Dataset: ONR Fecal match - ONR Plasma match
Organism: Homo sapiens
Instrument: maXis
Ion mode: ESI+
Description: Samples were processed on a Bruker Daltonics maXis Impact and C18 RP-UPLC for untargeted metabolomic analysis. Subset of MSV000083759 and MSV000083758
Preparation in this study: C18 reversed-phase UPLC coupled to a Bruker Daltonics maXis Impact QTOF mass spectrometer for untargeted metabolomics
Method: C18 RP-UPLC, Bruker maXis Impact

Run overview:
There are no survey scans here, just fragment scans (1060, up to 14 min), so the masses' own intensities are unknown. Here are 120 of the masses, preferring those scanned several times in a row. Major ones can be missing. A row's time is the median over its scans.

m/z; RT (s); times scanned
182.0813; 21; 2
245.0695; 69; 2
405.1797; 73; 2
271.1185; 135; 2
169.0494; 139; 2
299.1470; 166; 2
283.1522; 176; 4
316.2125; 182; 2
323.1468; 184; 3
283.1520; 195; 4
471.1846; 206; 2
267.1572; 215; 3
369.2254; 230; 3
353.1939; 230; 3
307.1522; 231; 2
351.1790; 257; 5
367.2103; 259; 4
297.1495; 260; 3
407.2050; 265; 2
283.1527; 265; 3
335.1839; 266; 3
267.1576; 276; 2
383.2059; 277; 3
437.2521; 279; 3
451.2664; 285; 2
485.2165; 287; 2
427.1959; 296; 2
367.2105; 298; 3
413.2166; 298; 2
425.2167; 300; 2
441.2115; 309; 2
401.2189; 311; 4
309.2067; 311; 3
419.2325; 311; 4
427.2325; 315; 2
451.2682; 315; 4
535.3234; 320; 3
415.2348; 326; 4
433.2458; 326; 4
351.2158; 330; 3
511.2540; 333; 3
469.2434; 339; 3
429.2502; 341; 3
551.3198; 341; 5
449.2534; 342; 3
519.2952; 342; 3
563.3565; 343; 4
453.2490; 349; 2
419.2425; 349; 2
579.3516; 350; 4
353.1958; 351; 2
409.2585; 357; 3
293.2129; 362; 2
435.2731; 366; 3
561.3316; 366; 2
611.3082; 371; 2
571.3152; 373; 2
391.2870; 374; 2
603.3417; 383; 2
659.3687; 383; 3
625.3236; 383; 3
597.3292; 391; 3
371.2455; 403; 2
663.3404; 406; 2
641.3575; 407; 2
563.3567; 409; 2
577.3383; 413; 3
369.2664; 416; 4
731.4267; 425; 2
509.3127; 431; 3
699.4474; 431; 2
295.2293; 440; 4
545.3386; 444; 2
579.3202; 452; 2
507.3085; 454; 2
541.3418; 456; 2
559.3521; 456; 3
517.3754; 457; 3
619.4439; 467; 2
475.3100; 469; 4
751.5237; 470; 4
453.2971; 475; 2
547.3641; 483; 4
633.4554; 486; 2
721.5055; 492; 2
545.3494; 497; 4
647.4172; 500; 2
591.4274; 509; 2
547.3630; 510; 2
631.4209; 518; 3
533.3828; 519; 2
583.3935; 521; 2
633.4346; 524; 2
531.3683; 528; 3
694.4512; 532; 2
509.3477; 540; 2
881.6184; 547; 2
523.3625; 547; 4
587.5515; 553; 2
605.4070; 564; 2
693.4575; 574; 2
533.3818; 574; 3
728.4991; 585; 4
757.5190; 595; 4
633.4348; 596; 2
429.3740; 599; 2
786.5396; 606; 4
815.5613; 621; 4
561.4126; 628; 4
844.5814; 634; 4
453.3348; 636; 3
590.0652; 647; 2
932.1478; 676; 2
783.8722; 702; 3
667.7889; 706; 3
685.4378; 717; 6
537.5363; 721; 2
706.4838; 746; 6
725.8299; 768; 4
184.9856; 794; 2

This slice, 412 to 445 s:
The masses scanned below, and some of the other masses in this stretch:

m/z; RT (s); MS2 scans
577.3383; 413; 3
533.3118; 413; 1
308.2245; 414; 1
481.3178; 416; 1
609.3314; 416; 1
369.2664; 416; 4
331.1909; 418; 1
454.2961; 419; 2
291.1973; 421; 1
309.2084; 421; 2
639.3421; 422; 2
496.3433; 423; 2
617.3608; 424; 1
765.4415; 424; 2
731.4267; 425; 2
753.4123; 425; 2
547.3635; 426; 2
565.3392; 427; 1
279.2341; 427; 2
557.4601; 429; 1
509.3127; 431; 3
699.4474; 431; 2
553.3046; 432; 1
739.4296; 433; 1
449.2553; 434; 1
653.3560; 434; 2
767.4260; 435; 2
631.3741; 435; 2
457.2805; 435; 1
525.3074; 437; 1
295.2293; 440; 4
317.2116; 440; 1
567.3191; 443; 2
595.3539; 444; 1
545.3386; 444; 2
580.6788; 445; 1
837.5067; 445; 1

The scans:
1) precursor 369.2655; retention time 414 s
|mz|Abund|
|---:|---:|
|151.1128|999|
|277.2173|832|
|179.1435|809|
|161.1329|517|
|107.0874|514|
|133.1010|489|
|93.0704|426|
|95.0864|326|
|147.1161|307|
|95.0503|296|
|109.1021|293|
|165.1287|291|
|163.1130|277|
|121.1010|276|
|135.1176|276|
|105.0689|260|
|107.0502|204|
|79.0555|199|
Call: Tentatively the lipid MG 18:3;O (C21H36O5, [M+H]+).
Peak assignments: 79.0555 C6H7+; 93.0704 C7H9+; 95.0503 C6H7O+; 95.0864 C7H11+; 105.0689 C8H9+; 107.0502 C7H7O+; 107.0874 C8H11+; 109.1021 C8H13+; 121.1010 C9H13+; 133.1010 C10H13+; 135.1176 C10H15+; 147.1161 C11H15+; 151.1128 C10H15O+; 161.1329 C12H17+; 163.1130 C11H15O+; 165.1287 C11H17O+; 179.1435 C12H19O+ loss of C9H18O4; 277.2173 C18H29O2+ loss of C3H8O3

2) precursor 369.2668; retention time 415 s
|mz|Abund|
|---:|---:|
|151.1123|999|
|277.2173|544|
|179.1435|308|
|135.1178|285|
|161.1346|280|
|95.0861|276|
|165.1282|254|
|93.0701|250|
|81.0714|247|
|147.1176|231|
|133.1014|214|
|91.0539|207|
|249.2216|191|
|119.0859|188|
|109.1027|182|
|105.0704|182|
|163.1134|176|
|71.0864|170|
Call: Tentatively the lipid MG 18:3;O (C21H36O5, [M+H]+). A better scan would help confirm this.
Peak assignments: 71.0864 C5H11+; 81.0714 C6H9+; 91.0539 C7H7+; 93.0701 C7H9+; 95.0861 C7H11+; 105.0704 C8H9+; 109.1027 C8H13+; 119.0859 C9H11+; 133.1014 C10H13+; 135.1178 C10H15+; 147.1176 C11H15+; 151.1123 C10H15O+; 161.1346 C12H17+; 163.1134 C11H15O+; 165.1282 C11H17O+; 179.1435 C12H19O+ loss of C9H18O4; 249.2216 C17H29O+ loss of C4H8O4; 277.2173 C18H29O2+ loss of C3H8O3

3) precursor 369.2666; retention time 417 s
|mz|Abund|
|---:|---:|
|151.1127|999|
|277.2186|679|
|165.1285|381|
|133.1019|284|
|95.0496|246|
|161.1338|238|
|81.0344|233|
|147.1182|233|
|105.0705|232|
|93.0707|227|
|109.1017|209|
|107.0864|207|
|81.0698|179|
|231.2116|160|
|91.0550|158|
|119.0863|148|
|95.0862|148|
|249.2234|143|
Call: Probably MG 18:3;O, C21H36O5, as [M+H]+.
Peak assignments: 81.0344 C5H5O+; 81.0698 C6H9+; 91.0550 C7H7+; 93.0707 C7H9+; 95.0496 C6H7O+; 95.0862 C7H11+; 105.0705 C8H9+; 107.0864 C8H11+; 109.1017 C8H13+; 119.0863 C9H11+; 133.1019 C10H13+; 147.1182 C11H15+; 151.1127 C10H15O+; 161.1338 C12H17+; 165.1285 C11H17O+; 231.2116 C17H27+ loss of C4H10O5; 249.2234 C17H29O+ loss of C4H8O4; 277.2186 C18H29O2+ loss of C3H8O3

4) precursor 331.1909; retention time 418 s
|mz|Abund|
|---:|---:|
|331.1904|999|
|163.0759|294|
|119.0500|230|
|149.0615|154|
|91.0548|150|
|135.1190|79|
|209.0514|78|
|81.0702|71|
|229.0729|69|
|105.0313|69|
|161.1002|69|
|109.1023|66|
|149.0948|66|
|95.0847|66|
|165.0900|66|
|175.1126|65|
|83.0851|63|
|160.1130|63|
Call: Ion C18H28NaO4+, likely [M+Na]+ of C18H28O4; structure open. This ion alone may not settle the call.
Peak assignments: 81.0702 C6H9+; 83.0851 C6H11+; 91.0548 C7H7+; 105.0313 C5H6NaO+; 109.1023 C8H13+; 119.0500 C8H7O+; 135.1190 C10H15+ loss of C8H13NaO4; 149.0615 C9H9O2+ loss of C9H19NaO2; 163.0759 C10H11O2+ loss of C8H17NaO2; 175.1126 C12H15O+ loss of C6H13NaO3; 331.1904 C18H28NaO4+ precursor

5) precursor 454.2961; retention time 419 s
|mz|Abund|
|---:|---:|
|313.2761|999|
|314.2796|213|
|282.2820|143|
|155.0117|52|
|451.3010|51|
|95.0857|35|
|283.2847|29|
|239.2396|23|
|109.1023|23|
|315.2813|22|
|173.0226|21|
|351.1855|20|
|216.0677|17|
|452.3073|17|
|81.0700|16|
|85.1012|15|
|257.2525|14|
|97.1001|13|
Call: Probably LPE 16:0, C21H44NO7P, as [M+H]+.
Peak assignments: 282.2820 C18H36NO+ loss of C3H9O6P; 313.2761 C19H37O3+ loss of C2H8NO4P

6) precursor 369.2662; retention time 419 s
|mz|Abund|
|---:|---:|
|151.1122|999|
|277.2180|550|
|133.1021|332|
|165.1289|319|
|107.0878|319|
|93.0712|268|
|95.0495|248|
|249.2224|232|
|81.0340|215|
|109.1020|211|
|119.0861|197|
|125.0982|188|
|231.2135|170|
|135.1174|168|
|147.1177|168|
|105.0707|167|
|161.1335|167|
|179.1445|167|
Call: Tentatively the lipid MG 18:3;O (C21H36O5, [M+H]+). A better scan would help confirm this.
Peak assignments: 81.0340 C5H5O+; 93.0712 C7H9+; 95.0495 C6H7O+; 105.0707 C8H9+; 107.0878 C8H11+; 109.1020 C8H13+; 119.0861 C9H11+; 125.0982 C8H13O+; 133.1021 C10H13+; 135.1174 C10H15+; 147.1177 C11H15+; 151.1122 C10H15O+; 161.1335 C12H17+; 165.1289 C11H17O+; 179.1445 C12H19O+ loss of C9H18O4; 231.2135 C17H27+ loss of C4H10O5; 249.2224 C17H29O+ loss of C4H8O4; 277.2180 C18H29O2+ loss of C3H8O3

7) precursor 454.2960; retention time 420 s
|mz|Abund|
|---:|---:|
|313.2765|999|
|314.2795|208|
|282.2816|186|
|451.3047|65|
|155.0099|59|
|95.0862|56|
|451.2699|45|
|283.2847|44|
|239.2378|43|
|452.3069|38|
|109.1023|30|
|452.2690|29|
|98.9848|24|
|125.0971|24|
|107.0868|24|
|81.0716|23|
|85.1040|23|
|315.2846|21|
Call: Probably LPE 16:0, C21H44NO7P, as [M+H]+.
Peak assignments: 95.0862 C7H11+; 155.0099 C3H8O5P+; 239.2378 C16H31O+; 282.2816 C18H36NO+ loss of C3H9O6P; 313.2765 C19H37O3+ loss of C2H8NO4P

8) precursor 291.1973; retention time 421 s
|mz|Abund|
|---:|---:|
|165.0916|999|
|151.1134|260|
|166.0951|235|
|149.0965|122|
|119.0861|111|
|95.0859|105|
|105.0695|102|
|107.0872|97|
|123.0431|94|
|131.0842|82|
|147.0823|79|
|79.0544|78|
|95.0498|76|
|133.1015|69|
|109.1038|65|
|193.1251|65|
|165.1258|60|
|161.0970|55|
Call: Composition C18H27O3+; not identified further.
Peak assignments: 79.0544 C6H7+; 95.0498 C6H7O+ loss of C12H20O2; 95.0859 C7H11+ loss of C11H16O3; 105.0695 C8H9+ loss of C10H18O3; 107.0872 C8H11+ loss of C10H16O3; 119.0861 C9H11+ loss of C9H16O3; 123.0431 C7H7O2+ loss of C11H20O; 131.0842 C10H11+ loss of C8H16O3; 133.1015 C10H13+ loss of C8H14O3; 147.0823 C10H11O+ loss of C8H16O2; 149.0965 C10H13O+ loss of C8H14O2; 151.1134 C10H15O+ loss of C8H12O2; 161.0970 C11H13O+ loss of C7H14O2; 165.0916 C10H13O2+ loss of C8H14O; 193.1251 C12H17O2+ loss of C6H10O

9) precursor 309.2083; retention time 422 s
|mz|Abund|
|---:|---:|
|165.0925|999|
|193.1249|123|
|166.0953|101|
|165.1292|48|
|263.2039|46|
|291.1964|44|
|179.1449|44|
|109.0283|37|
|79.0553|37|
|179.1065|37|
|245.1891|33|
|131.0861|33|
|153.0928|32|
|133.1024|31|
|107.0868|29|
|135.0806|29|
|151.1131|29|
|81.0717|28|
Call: Appears at about the same time as scan 4, and the two masses fit one molecule, C18H28O4, as [M+Na]+ there and [M+H]+ here. The ion is then C18H29O4+.
Peak assignments: 165.0925 C10H13O2+ loss of C8H16O2; 165.1292 C11H17O+ loss of C7H12O3; 179.1449 C12H19O+ loss of C6H10O3; 193.1249 C12H17O2+ loss of C6H12O2; 263.2039 C17H27O2+ loss of CH2O2; 291.1964 C18H27O3+ loss of H2O

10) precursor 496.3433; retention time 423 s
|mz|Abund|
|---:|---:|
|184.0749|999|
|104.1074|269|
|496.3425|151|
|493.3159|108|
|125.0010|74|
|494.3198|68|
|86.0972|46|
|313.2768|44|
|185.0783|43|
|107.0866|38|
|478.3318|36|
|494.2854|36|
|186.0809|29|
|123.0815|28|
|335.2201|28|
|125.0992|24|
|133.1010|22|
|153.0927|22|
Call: Composition C24H51NO7P+; not identified further. Class: Glycerophospholipids.
Peak assignments: 86.0972 C5H12N+; 104.1074 C5H14NO+; 125.0010 C2H6O4P+; 313.2768 C19H37O3+ loss of C5H14NO4P; 496.3425 C24H51NO7P+ precursor

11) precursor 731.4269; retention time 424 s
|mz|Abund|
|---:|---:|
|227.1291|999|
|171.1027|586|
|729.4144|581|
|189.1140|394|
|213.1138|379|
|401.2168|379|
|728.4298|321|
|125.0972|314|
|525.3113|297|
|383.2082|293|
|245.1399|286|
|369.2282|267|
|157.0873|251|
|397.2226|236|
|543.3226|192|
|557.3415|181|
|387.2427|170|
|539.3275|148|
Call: Best ion formula, uncertain: C37H63O14+.
Peak assignments: 125.0972 C8H13O+; 157.0873 C8H13O3+; 171.1027 C9H15O3+; 189.1140 C9H17O4+; 213.1138 C11H17O4+; 227.1291 C12H19O4+; 245.1399 C12H21O5+; 369.2282 C20H33O6+; 383.2082 C20H31O7+; 387.2427 C20H35O7+; 397.2226 C21H33O7+; 525.3113 C28H45O9+; 539.3275 C29H47O9+ loss of C8H16O5; 543.3226 C28H47O10+ loss of C9H16O4

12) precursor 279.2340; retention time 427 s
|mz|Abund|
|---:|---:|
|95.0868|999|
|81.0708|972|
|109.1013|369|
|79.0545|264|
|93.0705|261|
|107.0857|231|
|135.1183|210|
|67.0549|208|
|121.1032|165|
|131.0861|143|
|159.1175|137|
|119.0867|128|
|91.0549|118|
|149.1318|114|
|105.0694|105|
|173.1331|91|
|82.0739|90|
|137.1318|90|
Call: Probably FA 18:3, C18H30O2, as [M+H]+.
Peak assignments: 67.0549 C5H7+; 79.0545 C6H7+; 81.0708 C6H9+ loss of C12H22O2; 91.0549 C7H7+ loss of C11H24O2; 93.0705 C7H9+ loss of C11H22O2; 95.0868 C7H11+ loss of C11H20O2; 105.0694 C8H9+ loss of C10H22O2; 107.0857 C8H11+ loss of C10H20O2; 109.1013 C8H13+ loss of C10H18O2; 119.0867 C9H11+ loss of C9H20O2; 121.1032 C9H13+ loss of C9H18O2; 131.0861 C10H11+; 135.1183 C10H15+ loss of C8H16O2; 137.1318 C10H17+ loss of C8H14O2; 149.1318 C11H17+ loss of C7H14O2

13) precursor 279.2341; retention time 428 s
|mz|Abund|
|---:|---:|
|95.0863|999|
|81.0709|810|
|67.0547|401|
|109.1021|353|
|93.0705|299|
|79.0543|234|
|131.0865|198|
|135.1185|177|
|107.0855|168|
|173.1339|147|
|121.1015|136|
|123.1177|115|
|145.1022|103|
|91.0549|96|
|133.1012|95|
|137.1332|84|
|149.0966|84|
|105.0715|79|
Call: Probably FA 18:3, C18H30O2, as [M+H]+.
Peak assignments: 67.0547 C5H7+; 79.0543 C6H7+; 81.0709 C6H9+ loss of C12H22O2; 91.0549 C7H7+ loss of C11H24O2; 93.0705 C7H9+ loss of C11H22O2; 95.0863 C7H11+ loss of C11H20O2; 105.0715 C8H9+ loss of C10H22O2; 107.0855 C8H11+ loss of C10H20O2; 109.1021 C8H13+ loss of C10H18O2; 121.1015 C9H13+ loss of C9H18O2; 123.1177 C9H15+ loss of C9H16O2; 131.0865 C10H11+; 133.1012 C10H13+ loss of C8H18O2; 135.1185 C10H15+ loss of C8H16O2; 137.1332 C10H17+ loss of C8H14O2; 145.1022 C11H13+; 149.0966 C10H13O+ loss of C8H18O

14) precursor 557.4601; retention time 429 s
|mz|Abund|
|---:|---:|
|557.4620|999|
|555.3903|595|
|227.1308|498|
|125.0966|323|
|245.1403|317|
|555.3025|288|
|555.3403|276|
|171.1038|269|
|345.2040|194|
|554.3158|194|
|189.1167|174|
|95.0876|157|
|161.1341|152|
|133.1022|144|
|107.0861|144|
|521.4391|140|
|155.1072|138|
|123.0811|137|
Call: Comes out with scan 12, and together they fit one molecule, C18H30O2, as [M+H]+ there and [2M+H]+ here. So this ion is probably C36H61O4+.
Peak assignments: 95.0876 C7H11+; 107.0861 C8H11+; 123.0811 C8H11O+; 125.0966 C8H13O+; 133.1022 C10H13+; 155.1072 C9H15O2+; 161.1341 C12H17+; 171.1038 C9H15O3+; 227.1308 C12H19O4+; 345.2040 C21H29O4+; 521.4391 C36H57O2+ loss of 2 H2O; 557.4620 C36H61O4+ precursor

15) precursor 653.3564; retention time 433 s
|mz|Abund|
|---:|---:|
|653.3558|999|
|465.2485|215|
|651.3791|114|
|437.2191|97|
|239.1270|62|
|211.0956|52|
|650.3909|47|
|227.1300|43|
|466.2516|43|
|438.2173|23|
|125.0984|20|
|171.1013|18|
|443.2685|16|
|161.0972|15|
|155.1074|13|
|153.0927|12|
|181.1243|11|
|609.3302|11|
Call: Best ion formula, uncertain: C32H54NaO12+.
Peak assignments: 125.0984 C8H13O+; 153.0927 C9H13O2+; 155.1074 C9H15O2+; 161.0972 C11H13O+; 181.1243 C11H17O2+; 227.1300 C12H19O4+; 653.3558 C32H54NaO12+ precursor

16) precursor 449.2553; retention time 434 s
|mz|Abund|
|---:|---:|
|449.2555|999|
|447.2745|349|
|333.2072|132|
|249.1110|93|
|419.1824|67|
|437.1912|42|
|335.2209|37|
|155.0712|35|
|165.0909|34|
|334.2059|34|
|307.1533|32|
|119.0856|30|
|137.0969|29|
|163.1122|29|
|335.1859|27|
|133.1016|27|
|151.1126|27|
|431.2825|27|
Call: Best ion formula, uncertain: C25H37O7+. A better scan would help confirm this.

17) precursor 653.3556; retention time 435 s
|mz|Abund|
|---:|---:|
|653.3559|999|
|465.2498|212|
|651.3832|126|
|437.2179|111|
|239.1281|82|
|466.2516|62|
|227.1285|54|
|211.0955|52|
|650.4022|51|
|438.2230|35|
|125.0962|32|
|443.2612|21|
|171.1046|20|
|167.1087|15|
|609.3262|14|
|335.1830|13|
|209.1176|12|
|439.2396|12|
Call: Best ion formula, uncertain: C32H54NaO12+.
Peak assignments: 125.0962 C8H13O+; 167.1087 C10H15O2+; 653.3559 C32H54NaO12+ precursor

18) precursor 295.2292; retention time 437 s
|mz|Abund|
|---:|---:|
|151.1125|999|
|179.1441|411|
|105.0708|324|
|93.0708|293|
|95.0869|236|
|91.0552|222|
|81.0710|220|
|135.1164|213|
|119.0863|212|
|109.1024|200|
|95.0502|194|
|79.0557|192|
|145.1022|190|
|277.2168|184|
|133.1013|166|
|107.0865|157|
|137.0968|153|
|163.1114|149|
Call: Tentatively the lipid FA 18:3;O (C18H30O3, [M+H]+). A better scan would help confirm this.
Peak assignments: 79.0557 C6H7+; 81.0710 C6H9+; 91.0552 C7H7+; 93.0708 C7H9+; 95.0502 C6H7O+; 95.0869 C7H11+; 105.0708 C8H9+ loss of C10H22O3; 107.0865 C8H11+ loss of C10H20O3; 109.1024 C8H13+ loss of C10H18O3; 119.0863 C9H11+ loss of C9H20O3; 133.1013 C10H13+ loss of C8H18O3; 135.1164 C10H15+ loss of C8H16O3; 137.0968 C9H13O+ loss of C9H18O2; 145.1022 C11H13+; 151.1125 C10H15O+ loss of C8H16O2; 163.1114 C11H15O+ loss of C7H16O2; 179.1441 C12H19O+ loss of C6H12O2; 277.2168 C18H29O2+ loss of H2O

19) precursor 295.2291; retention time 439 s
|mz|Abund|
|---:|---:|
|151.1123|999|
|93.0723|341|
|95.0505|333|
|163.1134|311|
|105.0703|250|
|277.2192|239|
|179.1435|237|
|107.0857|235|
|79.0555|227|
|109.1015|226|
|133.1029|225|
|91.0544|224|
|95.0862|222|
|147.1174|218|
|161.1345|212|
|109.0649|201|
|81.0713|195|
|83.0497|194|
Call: Tentatively the lipid FA 18:3;O (C18H30O3, [M+H]+).
Peak assignments: 79.0555 C6H7+; 81.0713 C6H9+; 83.0497 C5H7O+; 91.0544 C7H7+; 95.0505 C6H7O+; 95.0862 C7H11+; 105.0703 C8H9+ loss of C10H22O3; 107.0857 C8H11+ loss of C10H20O3; 109.0649 C7H9O+ loss of C11H22O2; 109.1015 C8H13+ loss of C10H18O3; 133.1029 C10H13+ loss of C8H18O3; 147.1174 C11H15+ loss of C7H16O3; 151.1123 C10H15O+ loss of C8H16O2; 161.1345 C12H17+ loss of C6H14O3; 163.1134 C11H15O+ loss of C7H16O2; 179.1435 C12H19O+ loss of C6H12O2; 277.2192 C18H29O2+ loss of H2O

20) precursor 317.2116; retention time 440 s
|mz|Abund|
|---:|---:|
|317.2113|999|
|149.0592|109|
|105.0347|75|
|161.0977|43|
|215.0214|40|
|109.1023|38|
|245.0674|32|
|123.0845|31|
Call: Elutes with scan 18, and together they fit one molecule, C18H30O3, as [M+H]+ there and [M+Na]+ here. Tentatively the lipid FA 18:3;O (C18H30O3, [M+Na]+). This ion alone may not settle the call.
Peak assignments: 105.0347 C7H5O+; 109.1023 C8H13+; 161.0977 C11H13O+; 317.2113 C18H30NaO3+ precursor

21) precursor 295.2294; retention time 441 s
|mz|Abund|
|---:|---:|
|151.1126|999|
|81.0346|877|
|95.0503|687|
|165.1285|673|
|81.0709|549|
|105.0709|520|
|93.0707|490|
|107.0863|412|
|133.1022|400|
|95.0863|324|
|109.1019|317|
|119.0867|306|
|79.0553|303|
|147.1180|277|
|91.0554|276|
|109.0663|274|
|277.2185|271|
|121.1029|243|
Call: Tentatively the lipid FA 18:3;O (C18H30O3, [M+H]+). A better scan would help confirm this.
Peak assignments: 79.0553 C6H7+; 81.0346 C5H5O+; 81.0709 C6H9+; 91.0554 C7H7+; 93.0707 C7H9+; 95.0503 C6H7O+; 95.0863 C7H11+; 105.0709 C8H9+ loss of C10H22O3; 107.0863 C8H11+ loss of C10H20O3; 109.0663 C7H9O+ loss of C11H22O2; 109.1019 C8H13+ loss of C10H18O3; 119.0867 C9H11+ loss of C9H20O3; 121.1029 C9H13+ loss of C9H18O3; 133.1022 C10H13+ loss of C8H18O3; 147.1180 C11H15+ loss of C7H16O3; 151.1126 C10H15O+ loss of C8H16O2; 165.1285 C11H17O+ loss of C7H14O2; 277.2185 C18H29O2+ loss of H2O

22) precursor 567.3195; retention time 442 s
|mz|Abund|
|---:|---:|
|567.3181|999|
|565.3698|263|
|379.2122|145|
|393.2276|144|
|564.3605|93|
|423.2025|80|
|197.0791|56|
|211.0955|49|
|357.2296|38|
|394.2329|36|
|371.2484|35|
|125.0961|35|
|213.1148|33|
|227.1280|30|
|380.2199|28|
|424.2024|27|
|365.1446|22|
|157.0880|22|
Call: Best ion formula, uncertain: C28H48NaO10+.
Peak assignments: 157.0880 C8H13O3+; 197.0791 C8H14NaO4+; 213.1148 C11H17O4+; 371.2484 C20H35O6+ loss of C8H13NaO4; 423.2025 C20H32NaO8+ loss of C8H16O2; 567.3181 C28H48NaO10+ precursor

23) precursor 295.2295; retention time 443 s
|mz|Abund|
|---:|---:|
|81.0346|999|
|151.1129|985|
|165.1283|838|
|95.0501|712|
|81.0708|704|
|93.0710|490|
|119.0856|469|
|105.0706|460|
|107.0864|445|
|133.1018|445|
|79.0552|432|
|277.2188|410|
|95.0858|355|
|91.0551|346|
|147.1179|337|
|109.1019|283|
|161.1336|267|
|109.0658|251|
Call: Tentatively the lipid FA 18:3;O (C18H30O3, [M+H]+). A better scan would help confirm this.
Peak assignments: 79.0552 C6H7+; 81.0346 C5H5O+; 81.0708 C6H9+; 91.0551 C7H7+; 93.0710 C7H9+; 95.0501 C6H7O+; 95.0858 C7H11+; 105.0706 C8H9+ loss of C10H22O3; 107.0864 C8H11+ loss of C10H20O3; 109.0658 C7H9O+ loss of C11H22O2; 109.1019 C8H13+ loss of C10H18O3; 119.0856 C9H11+ loss of C9H20O3; 133.1018 C10H13+ loss of C8H18O3; 147.1179 C11H15+ loss of C7H16O3; 151.1129 C10H15O+ loss of C8H16O2; 161.1336 C12H17+ loss of C6H14O3; 165.1283 C11H17O+ loss of C7H14O2; 277.2188 C18H29O2+ loss of H2O

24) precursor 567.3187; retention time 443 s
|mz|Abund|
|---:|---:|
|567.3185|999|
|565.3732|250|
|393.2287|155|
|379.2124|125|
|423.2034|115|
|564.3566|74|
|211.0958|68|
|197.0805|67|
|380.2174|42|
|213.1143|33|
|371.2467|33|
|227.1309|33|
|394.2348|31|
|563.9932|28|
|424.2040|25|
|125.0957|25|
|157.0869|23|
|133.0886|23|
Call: Best ion formula, uncertain: C28H48NaO10+.
Peak assignments: 157.0869 C8H13O3+; 213.1143 C11H17O4+; 227.1309 C12H19O4+; 371.2467 C20H35O6+ loss of C8H13NaO4; 423.2034 C20H32NaO8+ loss of C8H16O2; 567.3185 C28H48NaO10+ precursor

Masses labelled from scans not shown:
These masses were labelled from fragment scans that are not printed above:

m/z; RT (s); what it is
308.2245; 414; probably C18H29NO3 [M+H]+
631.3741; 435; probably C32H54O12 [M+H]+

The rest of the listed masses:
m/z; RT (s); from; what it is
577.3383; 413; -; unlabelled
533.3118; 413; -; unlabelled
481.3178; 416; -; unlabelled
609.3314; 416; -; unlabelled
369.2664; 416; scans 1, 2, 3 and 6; likely MG 18:3;O, C21H36O5 [M+H]+
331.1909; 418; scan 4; probably C18H28O4 [M+Na]+
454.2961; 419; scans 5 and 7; likely LPE 16:0, C21H44NO7P [M+H]+
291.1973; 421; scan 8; C18H27O3+
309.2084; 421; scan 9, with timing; probably [M+H]+ of the molecule that gives 331.1909 (C18H28O4)
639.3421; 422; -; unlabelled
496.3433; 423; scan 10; C24H51NO7P+
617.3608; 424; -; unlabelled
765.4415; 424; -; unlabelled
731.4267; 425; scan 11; tentatively C37H63O14+
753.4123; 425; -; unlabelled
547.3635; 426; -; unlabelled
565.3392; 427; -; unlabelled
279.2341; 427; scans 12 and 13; likely FA 18:3, C18H30O2 [M+H]+
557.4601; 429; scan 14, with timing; probably [2M+H]+ of the molecule that gives 279.2341 (likely FA 18:3)
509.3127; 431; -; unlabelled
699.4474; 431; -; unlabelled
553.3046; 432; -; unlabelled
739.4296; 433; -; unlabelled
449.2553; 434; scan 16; tentatively C25H37O7+
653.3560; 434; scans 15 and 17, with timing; probably [M+Na]+ of the molecule that gives 631.3741 (C32H54O12)
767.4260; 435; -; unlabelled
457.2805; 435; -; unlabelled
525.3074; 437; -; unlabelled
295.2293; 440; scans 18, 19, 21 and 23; tentatively FA 18:3;O, C18H30O3 [M+H]+
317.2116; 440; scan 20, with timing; probably [M+Na]+ of the molecule that gives 295.2293 (tentatively FA 18:3;O)
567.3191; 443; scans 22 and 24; tentatively C28H48NaO10+
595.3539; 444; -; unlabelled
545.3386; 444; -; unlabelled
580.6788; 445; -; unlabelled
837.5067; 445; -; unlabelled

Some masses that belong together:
- At 418 s, 2 masses probably come from one molecule, C18H28O4: 331.1909 [M+Na]+ and 309.2084 [M+H]+.
- At 427 s, 2 masses probably come from one molecule, likely FA 18:3 (C18H30O2): 279.2341 [M+H]+ and 557.4601 [2M+H]+.
- At 435 s, 2 masses probably come from one molecule, C32H54O12: 631.3741 [M+H]+ and 653.3560 [M+Na]+.
- At 440 s, 2 masses probably come from one molecule, tentatively FA 18:3;O (C18H30O3): 295.2293 [M+H]+ and 317.2116 [M+Na]+.